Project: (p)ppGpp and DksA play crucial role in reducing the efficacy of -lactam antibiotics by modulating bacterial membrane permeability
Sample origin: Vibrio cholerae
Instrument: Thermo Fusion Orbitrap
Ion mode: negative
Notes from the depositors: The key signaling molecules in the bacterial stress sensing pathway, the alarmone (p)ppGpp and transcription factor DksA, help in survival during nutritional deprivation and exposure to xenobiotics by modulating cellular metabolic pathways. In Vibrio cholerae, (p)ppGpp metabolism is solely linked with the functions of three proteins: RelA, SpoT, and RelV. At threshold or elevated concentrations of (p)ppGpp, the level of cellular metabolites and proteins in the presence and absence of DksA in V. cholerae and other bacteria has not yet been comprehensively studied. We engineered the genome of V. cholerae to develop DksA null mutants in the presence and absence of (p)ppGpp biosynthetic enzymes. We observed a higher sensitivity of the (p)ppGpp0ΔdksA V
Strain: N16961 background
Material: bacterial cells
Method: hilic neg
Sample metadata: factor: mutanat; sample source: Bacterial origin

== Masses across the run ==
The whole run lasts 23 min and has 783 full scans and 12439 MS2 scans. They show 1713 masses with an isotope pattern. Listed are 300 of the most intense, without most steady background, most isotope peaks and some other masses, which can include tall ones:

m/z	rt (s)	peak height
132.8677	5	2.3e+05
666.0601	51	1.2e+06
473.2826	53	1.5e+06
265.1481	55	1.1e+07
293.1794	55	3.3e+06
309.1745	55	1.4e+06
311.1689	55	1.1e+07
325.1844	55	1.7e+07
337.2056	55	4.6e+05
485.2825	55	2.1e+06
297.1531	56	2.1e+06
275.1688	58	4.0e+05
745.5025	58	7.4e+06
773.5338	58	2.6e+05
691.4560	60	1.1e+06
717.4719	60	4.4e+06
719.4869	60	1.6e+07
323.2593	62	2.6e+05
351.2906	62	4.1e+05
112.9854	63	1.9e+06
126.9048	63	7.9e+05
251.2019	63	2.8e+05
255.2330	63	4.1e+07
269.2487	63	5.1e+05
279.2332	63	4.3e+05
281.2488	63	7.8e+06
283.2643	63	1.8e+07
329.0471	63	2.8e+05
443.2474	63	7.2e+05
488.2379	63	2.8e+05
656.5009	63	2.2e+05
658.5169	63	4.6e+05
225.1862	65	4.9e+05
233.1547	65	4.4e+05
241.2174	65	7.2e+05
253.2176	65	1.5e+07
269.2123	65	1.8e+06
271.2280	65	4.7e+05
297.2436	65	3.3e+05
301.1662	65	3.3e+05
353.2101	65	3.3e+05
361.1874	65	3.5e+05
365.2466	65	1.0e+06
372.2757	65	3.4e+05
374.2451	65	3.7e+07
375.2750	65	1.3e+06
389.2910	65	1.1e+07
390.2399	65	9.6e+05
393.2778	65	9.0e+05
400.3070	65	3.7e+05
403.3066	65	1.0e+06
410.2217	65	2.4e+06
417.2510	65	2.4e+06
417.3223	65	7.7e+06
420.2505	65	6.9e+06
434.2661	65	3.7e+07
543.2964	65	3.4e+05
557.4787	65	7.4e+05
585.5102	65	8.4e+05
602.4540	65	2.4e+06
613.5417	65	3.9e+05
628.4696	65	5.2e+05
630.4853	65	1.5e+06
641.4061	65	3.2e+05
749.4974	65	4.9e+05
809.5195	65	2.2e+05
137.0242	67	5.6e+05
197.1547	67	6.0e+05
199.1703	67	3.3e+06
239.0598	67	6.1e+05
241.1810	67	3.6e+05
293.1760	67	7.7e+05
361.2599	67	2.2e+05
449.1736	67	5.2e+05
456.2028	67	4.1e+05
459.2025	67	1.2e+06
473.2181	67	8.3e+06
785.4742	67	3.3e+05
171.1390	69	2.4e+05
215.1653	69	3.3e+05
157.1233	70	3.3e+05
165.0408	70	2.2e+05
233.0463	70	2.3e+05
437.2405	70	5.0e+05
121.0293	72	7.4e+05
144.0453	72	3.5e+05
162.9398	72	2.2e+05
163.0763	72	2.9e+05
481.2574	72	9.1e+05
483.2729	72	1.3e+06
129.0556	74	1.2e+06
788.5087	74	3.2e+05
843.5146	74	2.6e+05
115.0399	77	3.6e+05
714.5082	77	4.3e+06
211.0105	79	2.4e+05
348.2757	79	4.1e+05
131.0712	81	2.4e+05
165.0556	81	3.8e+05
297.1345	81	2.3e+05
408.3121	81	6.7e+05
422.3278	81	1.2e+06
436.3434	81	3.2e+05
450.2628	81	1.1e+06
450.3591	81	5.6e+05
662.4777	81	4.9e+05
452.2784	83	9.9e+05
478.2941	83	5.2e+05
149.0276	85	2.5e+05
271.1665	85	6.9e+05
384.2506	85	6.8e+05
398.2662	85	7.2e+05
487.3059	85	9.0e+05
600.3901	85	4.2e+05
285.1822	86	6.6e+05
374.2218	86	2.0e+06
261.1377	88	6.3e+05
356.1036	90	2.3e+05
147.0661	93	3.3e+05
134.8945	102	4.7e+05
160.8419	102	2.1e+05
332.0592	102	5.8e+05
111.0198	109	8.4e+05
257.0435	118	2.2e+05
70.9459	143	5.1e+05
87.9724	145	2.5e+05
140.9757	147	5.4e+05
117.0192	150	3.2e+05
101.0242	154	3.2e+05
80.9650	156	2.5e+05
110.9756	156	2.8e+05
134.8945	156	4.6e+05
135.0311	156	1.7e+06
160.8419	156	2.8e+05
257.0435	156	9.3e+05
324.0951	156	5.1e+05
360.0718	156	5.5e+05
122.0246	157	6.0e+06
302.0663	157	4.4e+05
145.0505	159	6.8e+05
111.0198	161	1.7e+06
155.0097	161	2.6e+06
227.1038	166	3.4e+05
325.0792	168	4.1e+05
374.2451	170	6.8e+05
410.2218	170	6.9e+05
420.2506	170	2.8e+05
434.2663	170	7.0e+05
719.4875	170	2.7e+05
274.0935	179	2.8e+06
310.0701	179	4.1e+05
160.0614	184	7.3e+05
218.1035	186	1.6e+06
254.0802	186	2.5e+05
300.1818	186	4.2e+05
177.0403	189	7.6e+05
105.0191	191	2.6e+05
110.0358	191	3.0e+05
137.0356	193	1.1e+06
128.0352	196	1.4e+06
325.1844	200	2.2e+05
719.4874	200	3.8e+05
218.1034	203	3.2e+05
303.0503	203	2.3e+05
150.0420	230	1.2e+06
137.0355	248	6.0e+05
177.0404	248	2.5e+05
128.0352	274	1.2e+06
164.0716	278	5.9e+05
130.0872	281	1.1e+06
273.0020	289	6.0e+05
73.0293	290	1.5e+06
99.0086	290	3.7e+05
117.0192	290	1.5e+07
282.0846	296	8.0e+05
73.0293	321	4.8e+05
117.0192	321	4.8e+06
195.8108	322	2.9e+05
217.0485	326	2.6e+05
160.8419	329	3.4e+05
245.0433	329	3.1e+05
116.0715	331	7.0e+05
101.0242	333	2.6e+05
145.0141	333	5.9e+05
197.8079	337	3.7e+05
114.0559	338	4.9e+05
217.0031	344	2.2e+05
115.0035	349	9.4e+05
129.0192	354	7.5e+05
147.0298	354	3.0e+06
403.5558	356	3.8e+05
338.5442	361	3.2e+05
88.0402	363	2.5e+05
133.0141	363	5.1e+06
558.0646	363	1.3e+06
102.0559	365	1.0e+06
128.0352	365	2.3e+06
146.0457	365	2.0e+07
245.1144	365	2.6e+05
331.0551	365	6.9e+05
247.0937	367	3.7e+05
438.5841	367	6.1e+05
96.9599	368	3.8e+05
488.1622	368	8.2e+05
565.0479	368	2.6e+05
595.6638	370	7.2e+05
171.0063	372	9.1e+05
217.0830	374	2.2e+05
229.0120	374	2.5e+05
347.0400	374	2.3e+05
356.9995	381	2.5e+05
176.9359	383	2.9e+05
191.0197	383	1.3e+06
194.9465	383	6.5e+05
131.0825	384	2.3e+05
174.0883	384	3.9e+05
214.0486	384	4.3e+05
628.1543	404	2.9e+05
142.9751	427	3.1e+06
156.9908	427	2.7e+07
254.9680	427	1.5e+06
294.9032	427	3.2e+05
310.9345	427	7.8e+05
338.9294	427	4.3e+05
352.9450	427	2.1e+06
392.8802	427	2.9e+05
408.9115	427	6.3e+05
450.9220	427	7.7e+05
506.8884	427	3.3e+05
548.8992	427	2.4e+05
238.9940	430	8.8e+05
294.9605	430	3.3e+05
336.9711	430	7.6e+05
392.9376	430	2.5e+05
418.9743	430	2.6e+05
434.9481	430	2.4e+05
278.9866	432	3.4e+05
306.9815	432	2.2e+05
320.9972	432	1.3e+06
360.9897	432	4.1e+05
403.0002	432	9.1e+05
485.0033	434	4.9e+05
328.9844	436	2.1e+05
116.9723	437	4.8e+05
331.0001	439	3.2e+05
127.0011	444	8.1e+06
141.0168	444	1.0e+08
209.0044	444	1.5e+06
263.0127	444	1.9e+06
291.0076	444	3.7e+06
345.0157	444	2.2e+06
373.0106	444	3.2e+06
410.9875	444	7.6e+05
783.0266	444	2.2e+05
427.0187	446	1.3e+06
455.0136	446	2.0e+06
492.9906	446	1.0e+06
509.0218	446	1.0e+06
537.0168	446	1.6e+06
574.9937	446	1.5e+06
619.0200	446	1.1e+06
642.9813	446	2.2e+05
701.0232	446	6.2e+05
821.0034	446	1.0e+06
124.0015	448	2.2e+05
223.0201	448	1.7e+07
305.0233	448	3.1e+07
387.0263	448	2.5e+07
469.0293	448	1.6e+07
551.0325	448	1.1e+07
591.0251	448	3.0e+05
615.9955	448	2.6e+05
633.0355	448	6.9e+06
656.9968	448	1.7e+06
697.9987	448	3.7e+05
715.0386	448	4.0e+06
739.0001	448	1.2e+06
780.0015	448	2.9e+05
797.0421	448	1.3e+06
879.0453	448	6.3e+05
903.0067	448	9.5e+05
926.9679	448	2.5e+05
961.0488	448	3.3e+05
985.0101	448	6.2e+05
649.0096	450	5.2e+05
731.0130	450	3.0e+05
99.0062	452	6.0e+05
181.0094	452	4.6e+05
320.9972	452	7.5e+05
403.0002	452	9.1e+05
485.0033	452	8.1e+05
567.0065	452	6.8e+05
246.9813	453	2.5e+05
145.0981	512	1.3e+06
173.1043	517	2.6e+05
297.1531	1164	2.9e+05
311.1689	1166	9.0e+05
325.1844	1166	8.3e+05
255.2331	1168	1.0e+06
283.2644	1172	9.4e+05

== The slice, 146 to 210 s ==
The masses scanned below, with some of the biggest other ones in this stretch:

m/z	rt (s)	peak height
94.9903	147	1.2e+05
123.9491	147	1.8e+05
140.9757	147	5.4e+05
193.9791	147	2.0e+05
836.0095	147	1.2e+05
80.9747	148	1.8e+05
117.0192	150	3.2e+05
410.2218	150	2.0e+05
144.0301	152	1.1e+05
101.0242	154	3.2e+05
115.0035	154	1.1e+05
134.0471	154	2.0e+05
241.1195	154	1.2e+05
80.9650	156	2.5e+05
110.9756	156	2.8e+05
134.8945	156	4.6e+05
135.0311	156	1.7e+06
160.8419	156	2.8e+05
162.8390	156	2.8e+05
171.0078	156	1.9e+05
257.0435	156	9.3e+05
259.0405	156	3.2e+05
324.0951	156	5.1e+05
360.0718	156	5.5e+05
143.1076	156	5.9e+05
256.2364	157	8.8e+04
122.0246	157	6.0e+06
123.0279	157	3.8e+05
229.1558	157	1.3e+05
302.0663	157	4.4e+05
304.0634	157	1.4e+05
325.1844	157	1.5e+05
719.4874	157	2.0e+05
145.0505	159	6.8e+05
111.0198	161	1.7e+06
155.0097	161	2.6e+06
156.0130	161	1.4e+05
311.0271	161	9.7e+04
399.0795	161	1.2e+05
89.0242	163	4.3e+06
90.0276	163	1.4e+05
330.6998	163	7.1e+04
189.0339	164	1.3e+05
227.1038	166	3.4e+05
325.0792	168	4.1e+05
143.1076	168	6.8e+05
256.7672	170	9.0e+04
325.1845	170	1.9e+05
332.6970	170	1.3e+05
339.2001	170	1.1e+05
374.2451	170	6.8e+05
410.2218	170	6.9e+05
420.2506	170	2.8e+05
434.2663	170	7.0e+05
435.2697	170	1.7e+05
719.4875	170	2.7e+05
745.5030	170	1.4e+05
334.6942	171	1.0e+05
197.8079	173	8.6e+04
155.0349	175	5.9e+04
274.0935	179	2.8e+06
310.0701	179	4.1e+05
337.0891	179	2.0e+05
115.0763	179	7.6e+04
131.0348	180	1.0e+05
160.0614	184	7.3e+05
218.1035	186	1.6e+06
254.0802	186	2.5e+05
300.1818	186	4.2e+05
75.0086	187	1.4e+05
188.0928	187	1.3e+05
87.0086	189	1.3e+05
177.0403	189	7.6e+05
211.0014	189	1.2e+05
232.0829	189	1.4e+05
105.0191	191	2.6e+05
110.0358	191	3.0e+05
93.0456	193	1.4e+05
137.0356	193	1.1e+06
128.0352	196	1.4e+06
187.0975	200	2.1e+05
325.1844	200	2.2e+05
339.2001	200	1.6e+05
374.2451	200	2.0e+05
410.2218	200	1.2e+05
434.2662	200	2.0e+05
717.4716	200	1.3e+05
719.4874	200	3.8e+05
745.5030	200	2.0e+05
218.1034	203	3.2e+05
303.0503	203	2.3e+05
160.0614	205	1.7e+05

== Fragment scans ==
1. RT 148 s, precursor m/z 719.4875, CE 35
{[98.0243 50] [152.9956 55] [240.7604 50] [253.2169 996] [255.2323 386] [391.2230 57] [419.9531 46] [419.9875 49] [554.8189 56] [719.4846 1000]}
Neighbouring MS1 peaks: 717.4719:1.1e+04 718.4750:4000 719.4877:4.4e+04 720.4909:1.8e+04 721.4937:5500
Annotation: [M-H]- of PG 16:0_16:1, C38H73O10P (rule-based lipid annotation).
Assigned peaks: 152.9956: C3H6O5P- | 253.2169: C16H29O2- | 255.2323: C16H31O2- | 391.2230: C19H36O6P- | 719.4846: C38H72O10P- precursor

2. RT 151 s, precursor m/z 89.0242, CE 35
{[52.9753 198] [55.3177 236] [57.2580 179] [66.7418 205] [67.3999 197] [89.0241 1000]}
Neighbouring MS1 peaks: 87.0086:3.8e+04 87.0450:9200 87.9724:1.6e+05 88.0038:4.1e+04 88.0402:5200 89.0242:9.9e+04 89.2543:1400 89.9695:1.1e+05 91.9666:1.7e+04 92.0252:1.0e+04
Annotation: The ion is C3H5O3-. This scan alone may not settle the call.

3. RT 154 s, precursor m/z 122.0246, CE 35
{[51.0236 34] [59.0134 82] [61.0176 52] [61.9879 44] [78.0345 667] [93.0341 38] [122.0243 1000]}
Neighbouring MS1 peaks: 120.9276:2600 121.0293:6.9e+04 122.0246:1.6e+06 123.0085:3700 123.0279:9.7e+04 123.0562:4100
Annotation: C6H4NO2-; most likely C6H5NO2 as [M-H]-. No structure assigned. Confidence 0.73.
Assigned peaks: 51.0236: C4H3- (C2HNO2 lost) | 78.0345: C5H4N- (CO2 lost) | 122.0243: C6H4NO2- precursor
Candidates for C6H5NO2 [M-H]-, with the chance of each: nicotinic acid, O=C(O)c1cccnc1, p=17% | Isonicotinic acid, O=C(O)c1ccncc1, p=8% | Picolinic acid, O=C(O)c1ccccn1, p=5% | not listed, p=70%

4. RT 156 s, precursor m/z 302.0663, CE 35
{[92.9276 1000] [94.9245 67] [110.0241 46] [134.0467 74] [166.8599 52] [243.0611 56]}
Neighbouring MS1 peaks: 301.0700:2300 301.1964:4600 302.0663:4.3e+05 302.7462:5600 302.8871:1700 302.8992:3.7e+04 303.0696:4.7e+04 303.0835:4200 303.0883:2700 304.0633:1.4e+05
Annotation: Best ion formula, uncertain: C10H13ClN5O4-. Some main peaks are unassigned, so the spectrum may be mixed.

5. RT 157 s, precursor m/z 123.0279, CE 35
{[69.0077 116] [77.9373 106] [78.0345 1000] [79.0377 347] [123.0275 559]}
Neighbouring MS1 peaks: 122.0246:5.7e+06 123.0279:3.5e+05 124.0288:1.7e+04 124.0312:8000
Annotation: C6H4NO2-; most likely C6H5NO2 as [M-H]-. No structure assigned. The selected precursor is its M+1 isotope peak. Confidence 0.88.

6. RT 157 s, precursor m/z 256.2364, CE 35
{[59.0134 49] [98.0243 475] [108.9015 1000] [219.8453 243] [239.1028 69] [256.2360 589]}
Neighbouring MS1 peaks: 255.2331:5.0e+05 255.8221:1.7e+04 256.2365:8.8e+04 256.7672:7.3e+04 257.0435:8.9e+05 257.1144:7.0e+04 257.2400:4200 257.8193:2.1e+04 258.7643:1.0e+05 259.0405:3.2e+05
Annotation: Best ion formula, uncertain: C16H31O2-. The selected precursor is its M+1 isotope peak. The spectrum may be mixed.

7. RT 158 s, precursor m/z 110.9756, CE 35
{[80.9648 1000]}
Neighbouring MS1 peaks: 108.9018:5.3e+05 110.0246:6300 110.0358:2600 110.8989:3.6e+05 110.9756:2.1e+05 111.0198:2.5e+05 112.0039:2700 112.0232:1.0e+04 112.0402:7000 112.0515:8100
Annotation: Likely Hydroxymethanesulfonic acid, O=S(=O)(O)CO (CH4O4S, [M-H]-). Confidence 0.78. Class: Organic sulfonic acids and derivatives. The spectrum may be mixed.
Assigned peaks: 80.9648: HO3S- (CH2O lost)
Candidates for CH4O4S [M-H]-, with the chance of each: Hydroxymethanesulfonic acid, O=S(=O)(O)CO, p=78% | not listed, p=22%

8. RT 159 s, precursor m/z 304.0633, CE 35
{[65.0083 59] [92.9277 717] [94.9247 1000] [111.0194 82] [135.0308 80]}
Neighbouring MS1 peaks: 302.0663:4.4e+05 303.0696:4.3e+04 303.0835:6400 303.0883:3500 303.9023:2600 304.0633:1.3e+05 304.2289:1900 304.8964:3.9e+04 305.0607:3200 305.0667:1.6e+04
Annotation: Likely inorganic or metal-containing ion. This scan alone may not settle the call. Confidence 0.78.

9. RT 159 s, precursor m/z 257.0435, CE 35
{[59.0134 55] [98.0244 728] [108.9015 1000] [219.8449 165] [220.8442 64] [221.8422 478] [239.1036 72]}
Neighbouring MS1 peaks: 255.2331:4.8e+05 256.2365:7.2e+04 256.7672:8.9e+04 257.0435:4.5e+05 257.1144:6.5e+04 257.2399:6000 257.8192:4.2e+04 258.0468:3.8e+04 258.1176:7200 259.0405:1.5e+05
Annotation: Likely inorganic or metal-containing ion. Confidence 0.80.

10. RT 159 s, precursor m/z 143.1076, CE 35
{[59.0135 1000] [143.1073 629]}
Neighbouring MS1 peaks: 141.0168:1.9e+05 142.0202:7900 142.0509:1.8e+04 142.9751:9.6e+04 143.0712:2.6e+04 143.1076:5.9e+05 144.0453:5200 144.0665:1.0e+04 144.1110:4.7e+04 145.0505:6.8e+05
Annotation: C8H15O2-; most likely C8H16O2 as [M-H]-. No structure assigned. This scan alone may not settle the call. Confidence 0.76.
Assigned peaks: 59.0135: C2H3O2- (C6H12 lost) | 143.1073: C8H15O2- precursor
Candidates for C8H16O2 [M-H]-, with the chance of each: Hexyl acetate, CCCCCCOC(C)=O, p=22% | not listed, p=78%

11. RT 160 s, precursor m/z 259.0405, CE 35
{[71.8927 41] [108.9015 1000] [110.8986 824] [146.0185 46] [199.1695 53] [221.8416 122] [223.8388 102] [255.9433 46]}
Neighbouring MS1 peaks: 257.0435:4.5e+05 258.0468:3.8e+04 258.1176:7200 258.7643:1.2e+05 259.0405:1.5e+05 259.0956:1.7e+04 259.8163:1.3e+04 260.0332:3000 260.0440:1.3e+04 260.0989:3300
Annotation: Likely inorganic or metal-containing ion. Confidence 0.80. The spectrum may be mixed.

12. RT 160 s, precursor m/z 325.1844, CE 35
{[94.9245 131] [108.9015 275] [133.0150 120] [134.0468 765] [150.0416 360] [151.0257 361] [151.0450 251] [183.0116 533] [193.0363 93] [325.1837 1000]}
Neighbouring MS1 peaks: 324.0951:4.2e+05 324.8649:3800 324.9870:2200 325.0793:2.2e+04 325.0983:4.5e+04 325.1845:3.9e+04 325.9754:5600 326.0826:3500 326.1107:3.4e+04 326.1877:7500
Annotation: Best ion formula, uncertain: C18H29O3S-. This spectrum alone may not be enough to confirm it. Some main peaks are unassigned, so the spectrum may be mixed. The spectrum may be mixed.

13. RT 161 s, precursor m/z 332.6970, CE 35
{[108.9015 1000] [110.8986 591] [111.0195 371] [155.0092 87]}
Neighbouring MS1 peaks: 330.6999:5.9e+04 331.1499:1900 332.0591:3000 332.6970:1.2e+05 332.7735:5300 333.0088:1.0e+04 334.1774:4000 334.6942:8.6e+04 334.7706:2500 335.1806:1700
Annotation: Likely inorganic or metal-containing ion. Confidence 0.80.

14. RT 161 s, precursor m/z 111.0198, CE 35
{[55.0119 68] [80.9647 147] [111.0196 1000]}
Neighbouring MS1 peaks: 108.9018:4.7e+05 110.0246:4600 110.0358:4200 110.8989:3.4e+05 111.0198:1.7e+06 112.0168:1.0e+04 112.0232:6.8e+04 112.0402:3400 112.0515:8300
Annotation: The ion is C4H3N2O2-. May be an in-source fragment.

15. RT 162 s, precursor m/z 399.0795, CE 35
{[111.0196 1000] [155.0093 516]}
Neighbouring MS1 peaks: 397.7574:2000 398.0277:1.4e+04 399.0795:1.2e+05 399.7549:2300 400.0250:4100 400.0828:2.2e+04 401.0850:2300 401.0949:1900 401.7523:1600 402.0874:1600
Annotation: Ranked ion formulas (unconfirmed): C14H15N4O10-, score 0.81. The first would be C14H16N4O10 as [M-H]-. Under C14H15N4O10-: assigned product ions: 155.0093 C5H3N2O4-, 111.0196 C4H3N2O2-.

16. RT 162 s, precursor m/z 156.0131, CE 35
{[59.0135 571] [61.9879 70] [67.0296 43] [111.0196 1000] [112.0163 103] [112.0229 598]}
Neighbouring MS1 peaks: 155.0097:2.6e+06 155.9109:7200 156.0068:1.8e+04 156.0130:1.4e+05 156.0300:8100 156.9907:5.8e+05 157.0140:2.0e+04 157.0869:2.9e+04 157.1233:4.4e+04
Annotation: C5H3N2O4-; most likely C5H4N2O4 as [M-H]-. No structure assigned. The selected precursor is its M+1 isotope peak. Confidence 0.87.

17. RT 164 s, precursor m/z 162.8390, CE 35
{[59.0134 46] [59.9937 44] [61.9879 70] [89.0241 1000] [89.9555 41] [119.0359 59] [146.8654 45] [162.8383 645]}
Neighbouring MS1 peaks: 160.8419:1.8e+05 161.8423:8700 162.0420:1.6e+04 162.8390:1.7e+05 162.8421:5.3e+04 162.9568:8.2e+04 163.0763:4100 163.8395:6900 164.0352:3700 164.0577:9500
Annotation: Unassigned.

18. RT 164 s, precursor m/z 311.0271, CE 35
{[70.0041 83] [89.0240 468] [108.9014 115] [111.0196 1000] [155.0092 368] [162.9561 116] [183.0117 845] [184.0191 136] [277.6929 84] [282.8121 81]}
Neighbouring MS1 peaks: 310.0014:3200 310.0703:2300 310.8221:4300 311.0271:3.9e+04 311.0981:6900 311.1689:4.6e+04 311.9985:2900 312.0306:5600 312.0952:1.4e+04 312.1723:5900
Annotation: Unassigned. The spectrum may be mixed.

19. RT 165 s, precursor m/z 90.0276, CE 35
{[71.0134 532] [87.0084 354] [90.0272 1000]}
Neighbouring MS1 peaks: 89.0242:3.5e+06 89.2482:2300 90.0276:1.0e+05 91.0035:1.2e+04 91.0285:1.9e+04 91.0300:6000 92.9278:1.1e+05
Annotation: C3H5O3-; most likely C3H6O3 as [M-H]-. No structure assigned. The selected precursor is its M+1 isotope peak. Confidence 0.74.

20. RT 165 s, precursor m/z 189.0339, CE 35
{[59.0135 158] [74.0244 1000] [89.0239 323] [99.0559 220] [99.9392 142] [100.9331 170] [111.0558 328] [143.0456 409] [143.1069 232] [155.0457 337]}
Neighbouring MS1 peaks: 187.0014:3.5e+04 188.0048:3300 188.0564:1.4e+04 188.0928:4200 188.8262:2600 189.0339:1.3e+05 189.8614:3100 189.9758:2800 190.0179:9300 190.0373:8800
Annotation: The ion is C6H9N2O3S-. Confidence 1.00. Class: Carboxylic acids and derivatives.
Assigned peaks: 59.0135: C2H3O2- | 74.0244: C2H4NO2- | 89.0239: C3H5O3- | 99.0559: C4H7N2O- (C2H2O2S lost) | 111.0558: C5H7N2O- (CH2O2S lost) | 143.0456: C5H7N2O3- (CH2S lost) | 155.0457: C6H7N2O3- (H2S lost)

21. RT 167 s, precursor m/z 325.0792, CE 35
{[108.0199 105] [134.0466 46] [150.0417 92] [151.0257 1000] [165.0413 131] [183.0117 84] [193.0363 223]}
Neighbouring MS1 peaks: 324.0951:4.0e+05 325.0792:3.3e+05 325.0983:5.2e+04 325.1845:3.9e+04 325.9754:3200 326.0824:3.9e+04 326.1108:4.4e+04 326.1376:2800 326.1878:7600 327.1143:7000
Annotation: C12H13N4O7-; most likely C12H14N4O7 as [M-H]-. No structure assigned. Confidence 0.86.
Assigned peaks: 108.0199: C4H2N3O- | 151.0257: C5H3N4O2- | 165.0413: C6H5N4O2- | 193.0363: C7H5N4O3-
Candidates for C12H14N4O7 [M-H]-, with the chance of each: CC(=O)OCC1OC(n2cnc3c(=O)[nH]c(=O)[nH]c32)C(O)C1O, p=29% | not listed, p=71%

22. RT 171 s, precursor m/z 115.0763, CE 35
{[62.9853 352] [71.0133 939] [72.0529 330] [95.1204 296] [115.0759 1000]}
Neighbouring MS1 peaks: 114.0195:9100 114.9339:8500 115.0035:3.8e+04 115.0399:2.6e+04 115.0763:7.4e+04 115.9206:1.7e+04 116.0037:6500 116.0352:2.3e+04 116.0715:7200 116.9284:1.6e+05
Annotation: Best ion formula, uncertain: C6H11O2-. This scan alone may not settle the call. The spectrum may be mixed.

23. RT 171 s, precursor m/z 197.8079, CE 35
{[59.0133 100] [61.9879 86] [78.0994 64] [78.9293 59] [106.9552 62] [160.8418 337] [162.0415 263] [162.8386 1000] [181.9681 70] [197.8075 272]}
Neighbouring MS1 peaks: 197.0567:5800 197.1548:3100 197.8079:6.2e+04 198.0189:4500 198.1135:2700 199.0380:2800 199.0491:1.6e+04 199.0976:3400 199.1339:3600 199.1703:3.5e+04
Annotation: Likely inorganic or metal-containing ion. Confidence 0.80.

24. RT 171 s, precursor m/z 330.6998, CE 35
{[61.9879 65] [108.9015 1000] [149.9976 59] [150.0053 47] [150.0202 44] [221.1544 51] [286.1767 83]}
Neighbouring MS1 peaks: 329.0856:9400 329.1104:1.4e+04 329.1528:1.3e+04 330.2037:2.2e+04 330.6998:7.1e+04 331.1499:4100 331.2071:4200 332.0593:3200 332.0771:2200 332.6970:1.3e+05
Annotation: Likely inorganic or metal-containing ion. Confidence 0.80.

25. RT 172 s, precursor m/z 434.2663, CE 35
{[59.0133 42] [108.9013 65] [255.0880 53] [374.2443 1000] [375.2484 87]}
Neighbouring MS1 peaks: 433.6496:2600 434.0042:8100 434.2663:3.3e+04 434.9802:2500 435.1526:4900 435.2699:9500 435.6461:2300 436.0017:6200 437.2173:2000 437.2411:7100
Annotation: Losses from the precursor: C2H4O2 to 374.2443. Ranked ion formulas (unconfirmed): C23H36N3O5-, score 0.39.

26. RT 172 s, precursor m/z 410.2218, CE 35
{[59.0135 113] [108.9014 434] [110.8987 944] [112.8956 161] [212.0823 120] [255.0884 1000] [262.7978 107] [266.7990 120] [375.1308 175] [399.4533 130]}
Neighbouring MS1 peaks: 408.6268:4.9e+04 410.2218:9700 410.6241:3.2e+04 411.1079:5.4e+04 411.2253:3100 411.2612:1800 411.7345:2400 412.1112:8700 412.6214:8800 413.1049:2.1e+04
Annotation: No confident match or formula. The spectrum may be mixed.

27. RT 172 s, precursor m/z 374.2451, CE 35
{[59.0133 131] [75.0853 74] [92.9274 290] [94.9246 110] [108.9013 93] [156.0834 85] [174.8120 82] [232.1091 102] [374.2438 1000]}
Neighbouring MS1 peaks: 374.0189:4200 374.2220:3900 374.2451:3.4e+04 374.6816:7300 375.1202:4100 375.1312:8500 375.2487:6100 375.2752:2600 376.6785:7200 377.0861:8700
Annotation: Best ion formula, uncertain: C21H32N3O3-. This ion alone may not settle the call.

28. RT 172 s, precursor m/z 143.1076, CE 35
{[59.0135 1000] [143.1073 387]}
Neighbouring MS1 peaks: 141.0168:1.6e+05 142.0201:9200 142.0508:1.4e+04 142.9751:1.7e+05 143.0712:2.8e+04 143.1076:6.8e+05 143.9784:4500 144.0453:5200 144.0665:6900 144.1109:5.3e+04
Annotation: C8H15O2-; most likely C8H16O2 as [M-H]-. No structure assigned. Confidence 0.83.
Assigned peaks: 59.0135: C2H3O2- (C6H12 lost) | 143.1073: C8H15O2- precursor
Candidates for C8H16O2 [M-H]-, with the chance of each: Hexyl acetate, CCCCCCOC(C)=O, p=17% | not listed, p=83%

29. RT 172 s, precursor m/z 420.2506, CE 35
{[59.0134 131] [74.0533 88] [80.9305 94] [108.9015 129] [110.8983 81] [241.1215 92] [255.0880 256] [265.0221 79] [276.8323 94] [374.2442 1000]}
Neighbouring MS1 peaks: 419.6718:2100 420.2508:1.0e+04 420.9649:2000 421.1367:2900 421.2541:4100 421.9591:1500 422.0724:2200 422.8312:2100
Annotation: Appears at about the same time as scan 27, and together they fit one molecule, C21H33N3O3, as [M-H]- there and [M+HCOO]- here. Going by this scan only: Losses from the precursor: CH2O2 to 374.2442. Ranked ion formulas (unconfirmed): C22H34N3O5-, score 0.51. Under C22H34N3O5-: assigned product ions: 374.2442 C21H32N3O3-, 59.0134 C2H3O2-.

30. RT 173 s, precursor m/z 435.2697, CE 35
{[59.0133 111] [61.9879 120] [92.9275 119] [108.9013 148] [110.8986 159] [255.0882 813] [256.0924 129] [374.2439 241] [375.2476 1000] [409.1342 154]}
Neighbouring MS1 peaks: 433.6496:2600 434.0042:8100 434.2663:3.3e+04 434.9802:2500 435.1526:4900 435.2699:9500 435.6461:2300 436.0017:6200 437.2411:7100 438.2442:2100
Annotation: Best ion formula, uncertain: C23H36N3O5-. The selected precursor is its M+1 isotope peak. The spectrum may be mixed.

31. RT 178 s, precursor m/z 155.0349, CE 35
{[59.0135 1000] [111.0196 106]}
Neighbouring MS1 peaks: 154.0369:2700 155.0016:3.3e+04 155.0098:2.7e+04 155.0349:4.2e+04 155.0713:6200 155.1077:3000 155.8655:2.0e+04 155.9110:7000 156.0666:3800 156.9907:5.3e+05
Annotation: The ion is C7H7O4-. Confidence 0.99.
Assigned peaks: 59.0135: C2H3O2- (C5H4O2 lost)

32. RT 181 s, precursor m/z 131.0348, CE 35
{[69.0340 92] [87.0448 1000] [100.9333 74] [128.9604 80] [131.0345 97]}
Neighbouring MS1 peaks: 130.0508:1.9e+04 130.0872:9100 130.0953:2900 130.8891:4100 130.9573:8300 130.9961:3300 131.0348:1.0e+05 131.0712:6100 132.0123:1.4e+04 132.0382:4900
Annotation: C5H7O4-; most likely C5H8O4 as [M-H]-. No structure assigned. Confidence 0.98.
Assigned peaks: 69.0340: C4H5O- (CH2O3 lost) | 87.0448: C4H7O2- (CO2 lost) | 131.0345: C5H7O4- precursor
Candidates for C5H8O4 [M-H]-, with the chance of each: Glutaric acid, O=C(O)CCCC(=O)O, p=26% | 2-hydroxy-2-methyl-3-oxobutanoic acid, CC(=O)C(C)(O)C(=O)O, p=12% | Methylsuccinic acid, CC(CC(=O)O)C(=O)O, p=8% | not listed, p=54%

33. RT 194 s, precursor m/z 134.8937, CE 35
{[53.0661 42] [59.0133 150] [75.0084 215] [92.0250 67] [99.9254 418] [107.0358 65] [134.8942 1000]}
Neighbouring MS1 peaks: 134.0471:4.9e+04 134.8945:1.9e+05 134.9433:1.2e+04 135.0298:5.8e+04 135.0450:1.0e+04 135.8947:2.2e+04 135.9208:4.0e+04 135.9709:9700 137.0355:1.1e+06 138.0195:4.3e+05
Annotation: No confident match or formula.

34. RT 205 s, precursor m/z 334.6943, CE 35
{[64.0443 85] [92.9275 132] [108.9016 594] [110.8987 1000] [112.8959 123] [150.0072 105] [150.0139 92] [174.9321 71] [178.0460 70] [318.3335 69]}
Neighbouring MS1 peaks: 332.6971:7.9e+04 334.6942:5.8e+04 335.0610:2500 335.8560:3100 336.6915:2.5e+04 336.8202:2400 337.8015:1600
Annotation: Likely inorganic or metal-containing ion. Confidence 0.80.

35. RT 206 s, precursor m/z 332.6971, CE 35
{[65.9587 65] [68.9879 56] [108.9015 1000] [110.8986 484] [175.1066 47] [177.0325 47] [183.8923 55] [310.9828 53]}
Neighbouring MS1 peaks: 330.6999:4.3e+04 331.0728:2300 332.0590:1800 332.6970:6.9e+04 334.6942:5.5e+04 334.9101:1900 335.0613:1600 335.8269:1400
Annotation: Likely inorganic or metal-containing ion. Confidence 0.65.

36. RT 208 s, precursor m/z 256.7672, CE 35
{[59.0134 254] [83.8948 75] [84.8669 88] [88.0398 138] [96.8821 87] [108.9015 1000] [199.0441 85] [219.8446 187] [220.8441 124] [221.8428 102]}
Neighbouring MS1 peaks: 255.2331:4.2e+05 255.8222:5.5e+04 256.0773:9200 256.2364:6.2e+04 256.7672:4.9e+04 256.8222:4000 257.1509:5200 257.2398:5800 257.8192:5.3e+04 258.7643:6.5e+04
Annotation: Likely inorganic or metal-containing ion. Confidence 0.80. The spectrum may be mixed.

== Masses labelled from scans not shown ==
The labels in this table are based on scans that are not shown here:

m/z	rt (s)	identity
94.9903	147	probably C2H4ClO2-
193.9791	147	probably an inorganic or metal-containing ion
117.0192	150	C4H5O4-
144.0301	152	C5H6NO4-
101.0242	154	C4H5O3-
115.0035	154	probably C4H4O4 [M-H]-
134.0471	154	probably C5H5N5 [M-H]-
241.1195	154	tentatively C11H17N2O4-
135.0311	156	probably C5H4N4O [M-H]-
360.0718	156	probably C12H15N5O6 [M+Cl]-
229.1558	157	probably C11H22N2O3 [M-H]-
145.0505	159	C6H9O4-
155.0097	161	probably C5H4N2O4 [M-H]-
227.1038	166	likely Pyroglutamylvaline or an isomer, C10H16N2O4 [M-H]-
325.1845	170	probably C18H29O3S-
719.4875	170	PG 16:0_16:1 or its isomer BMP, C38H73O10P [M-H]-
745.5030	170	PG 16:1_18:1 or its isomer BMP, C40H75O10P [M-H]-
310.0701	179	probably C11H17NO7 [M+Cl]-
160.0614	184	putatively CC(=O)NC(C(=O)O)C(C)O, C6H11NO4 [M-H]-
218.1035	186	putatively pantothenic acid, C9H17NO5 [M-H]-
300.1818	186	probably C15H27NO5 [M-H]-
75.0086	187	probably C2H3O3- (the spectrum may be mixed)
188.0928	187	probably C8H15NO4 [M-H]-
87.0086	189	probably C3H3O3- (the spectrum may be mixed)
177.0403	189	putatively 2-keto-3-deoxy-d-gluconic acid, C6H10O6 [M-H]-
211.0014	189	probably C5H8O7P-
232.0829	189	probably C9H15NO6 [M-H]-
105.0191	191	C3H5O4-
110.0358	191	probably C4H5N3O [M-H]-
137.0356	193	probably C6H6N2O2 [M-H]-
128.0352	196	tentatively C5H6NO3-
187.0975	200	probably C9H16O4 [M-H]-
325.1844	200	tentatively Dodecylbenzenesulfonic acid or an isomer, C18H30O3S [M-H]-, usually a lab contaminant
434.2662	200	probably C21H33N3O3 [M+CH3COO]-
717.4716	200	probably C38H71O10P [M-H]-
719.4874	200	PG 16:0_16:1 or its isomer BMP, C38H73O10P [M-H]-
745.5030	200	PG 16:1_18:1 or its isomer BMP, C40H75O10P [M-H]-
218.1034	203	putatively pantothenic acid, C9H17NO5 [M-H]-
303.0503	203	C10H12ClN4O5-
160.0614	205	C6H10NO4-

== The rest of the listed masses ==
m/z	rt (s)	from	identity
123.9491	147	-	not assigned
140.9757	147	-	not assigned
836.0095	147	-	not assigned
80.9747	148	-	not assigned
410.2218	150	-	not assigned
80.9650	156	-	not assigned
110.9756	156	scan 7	likely Hydroxymethanesulfonic acid, CH4O4S [M-H]- (the spectrum may be mixed)
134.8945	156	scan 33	not assigned
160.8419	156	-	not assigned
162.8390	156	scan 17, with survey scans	probably an isotope peak of 160.8419
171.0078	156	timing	probably [M+Cl]- of the molecule that gives 135.0311 (C5H4N4O)
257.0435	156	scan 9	probably an inorganic or metal-containing ion
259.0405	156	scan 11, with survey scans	probably an isotope peak of 257.0435
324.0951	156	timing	probably [M-H]- of the molecule that gives 360.0718 (C12H15N5O6)
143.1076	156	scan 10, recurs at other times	probably C8H16O2 [M-H]- (perhaps background, or a peak's tail)
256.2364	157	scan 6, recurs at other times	perhaps an isotope peak of C16H31O2- (perhaps background, or a peak's tail)
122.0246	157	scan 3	probably C6H5NO2 [M-H]-
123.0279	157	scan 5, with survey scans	probably an isotope peak of 122.0246
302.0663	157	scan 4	tentatively C10H13ClN5O4- (the spectrum may be mixed)
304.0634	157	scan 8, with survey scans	probably an isotope peak of 302.0663
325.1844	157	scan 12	tentatively C18H29O3S- (the spectrum may be mixed)
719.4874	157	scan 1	PG 16:0_16:1 or its isomer BMP, C38H73O10P [M-H]-
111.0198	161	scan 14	probably C4H3N2O2-
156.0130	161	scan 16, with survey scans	probably an isotope peak of 155.0097
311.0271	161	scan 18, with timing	probably [2M-H]- of the molecule that gives 155.0097 (C5H4N2O4)
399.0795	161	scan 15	not assigned
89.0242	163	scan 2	probably C3H5O3-
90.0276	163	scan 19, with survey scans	probably an isotope peak of 89.0242
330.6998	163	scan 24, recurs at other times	probably an inorganic or metal-containing ion (perhaps background, or a peak's tail)
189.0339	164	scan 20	C6H9N2O3S-
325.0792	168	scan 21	probably C12H14N4O7 [M-H]-
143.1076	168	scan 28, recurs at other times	probably C8H16O2 [M-H]- (perhaps background, or a peak's tail)
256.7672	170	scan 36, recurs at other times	probably an inorganic or metal-containing ion (perhaps background, or a peak's tail)
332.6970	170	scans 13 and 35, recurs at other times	probably an inorganic or metal-containing ion (perhaps background, or a peak's tail)
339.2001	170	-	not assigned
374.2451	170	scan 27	tentatively C21H32N3O3-, which with 420.2506 and 410.2218 fits [M-H]- of C21H33N3O3
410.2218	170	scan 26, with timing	probably [M+Cl]- of the molecule that gives 374.2451 (tentatively C21H33N3O3)
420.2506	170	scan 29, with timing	probably [M+HCOO]- of the molecule that gives 374.2451 (tentatively C21H33N3O3)
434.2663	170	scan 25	not assigned
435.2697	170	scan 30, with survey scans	probably an isotope peak of 434.2663
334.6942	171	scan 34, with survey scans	probably an isotope peak of 332.6970
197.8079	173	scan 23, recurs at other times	probably an inorganic or metal-containing ion (perhaps background, or a peak's tail)
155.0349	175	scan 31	C7H7O4-
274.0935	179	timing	probably [M-H]- of the molecule that gives 310.0701 (C11H17NO7)
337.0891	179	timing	probably [M+NO3]- of the molecule that gives 310.0701 (C11H17NO7)
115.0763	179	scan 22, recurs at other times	tentatively C6H11O2- (the spectrum may be mixed) (perhaps background, or a peak's tail)
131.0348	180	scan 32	probably C5H8O4 [M-H]-
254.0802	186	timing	probably [M+Cl]- of the molecule that gives 218.1035 (putatively pantothenic acid)
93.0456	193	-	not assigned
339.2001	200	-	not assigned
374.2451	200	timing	probably [M-H]- of the molecule that gives 434.2662 (C21H33N3O3)
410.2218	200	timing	probably [M+Cl]- of the molecule that gives 434.2662 (C21H33N3O3)

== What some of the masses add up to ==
- At 156 s, 2 masses probably come from one molecule, C5H4N4O: 135.0311 [M-H]- and 171.0078 [M+Cl]-.
- At 156 s, 2 masses probably come from one molecule, C12H15N5O6: 360.0718 [M+Cl]- and 324.0951 [M-H]-.
- At 161 s, 2 masses probably come from one molecule, C5H4N2O4: 155.0097 [M-H]- and 311.0271 [2M-H]-.
- At 170 s, 3 masses probably come from one molecule, C21H33N3O3: 374.2451 [M-H]-, 420.2506 [M+HCOO]- and 410.2218 [M+Cl]-.
- At 179 s, 3 masses probably come from one molecule, C11H17NO7: 310.0701 [M+Cl]-, 274.0935 [M-H]- and 337.0891 [M+NO3]-.
- At 186 s, 2 masses probably come from one molecule, putatively pantothenic acid (C9H17NO5): 218.1035 [M-H]- and 254.0802 [M+Cl]-.
- At 200 s, 3 masses probably come from one molecule, C21H33N3O3: 434.2662 [M+CH3COO]-, 374.2451 [M-H]- and 410.2218 [M+Cl]-.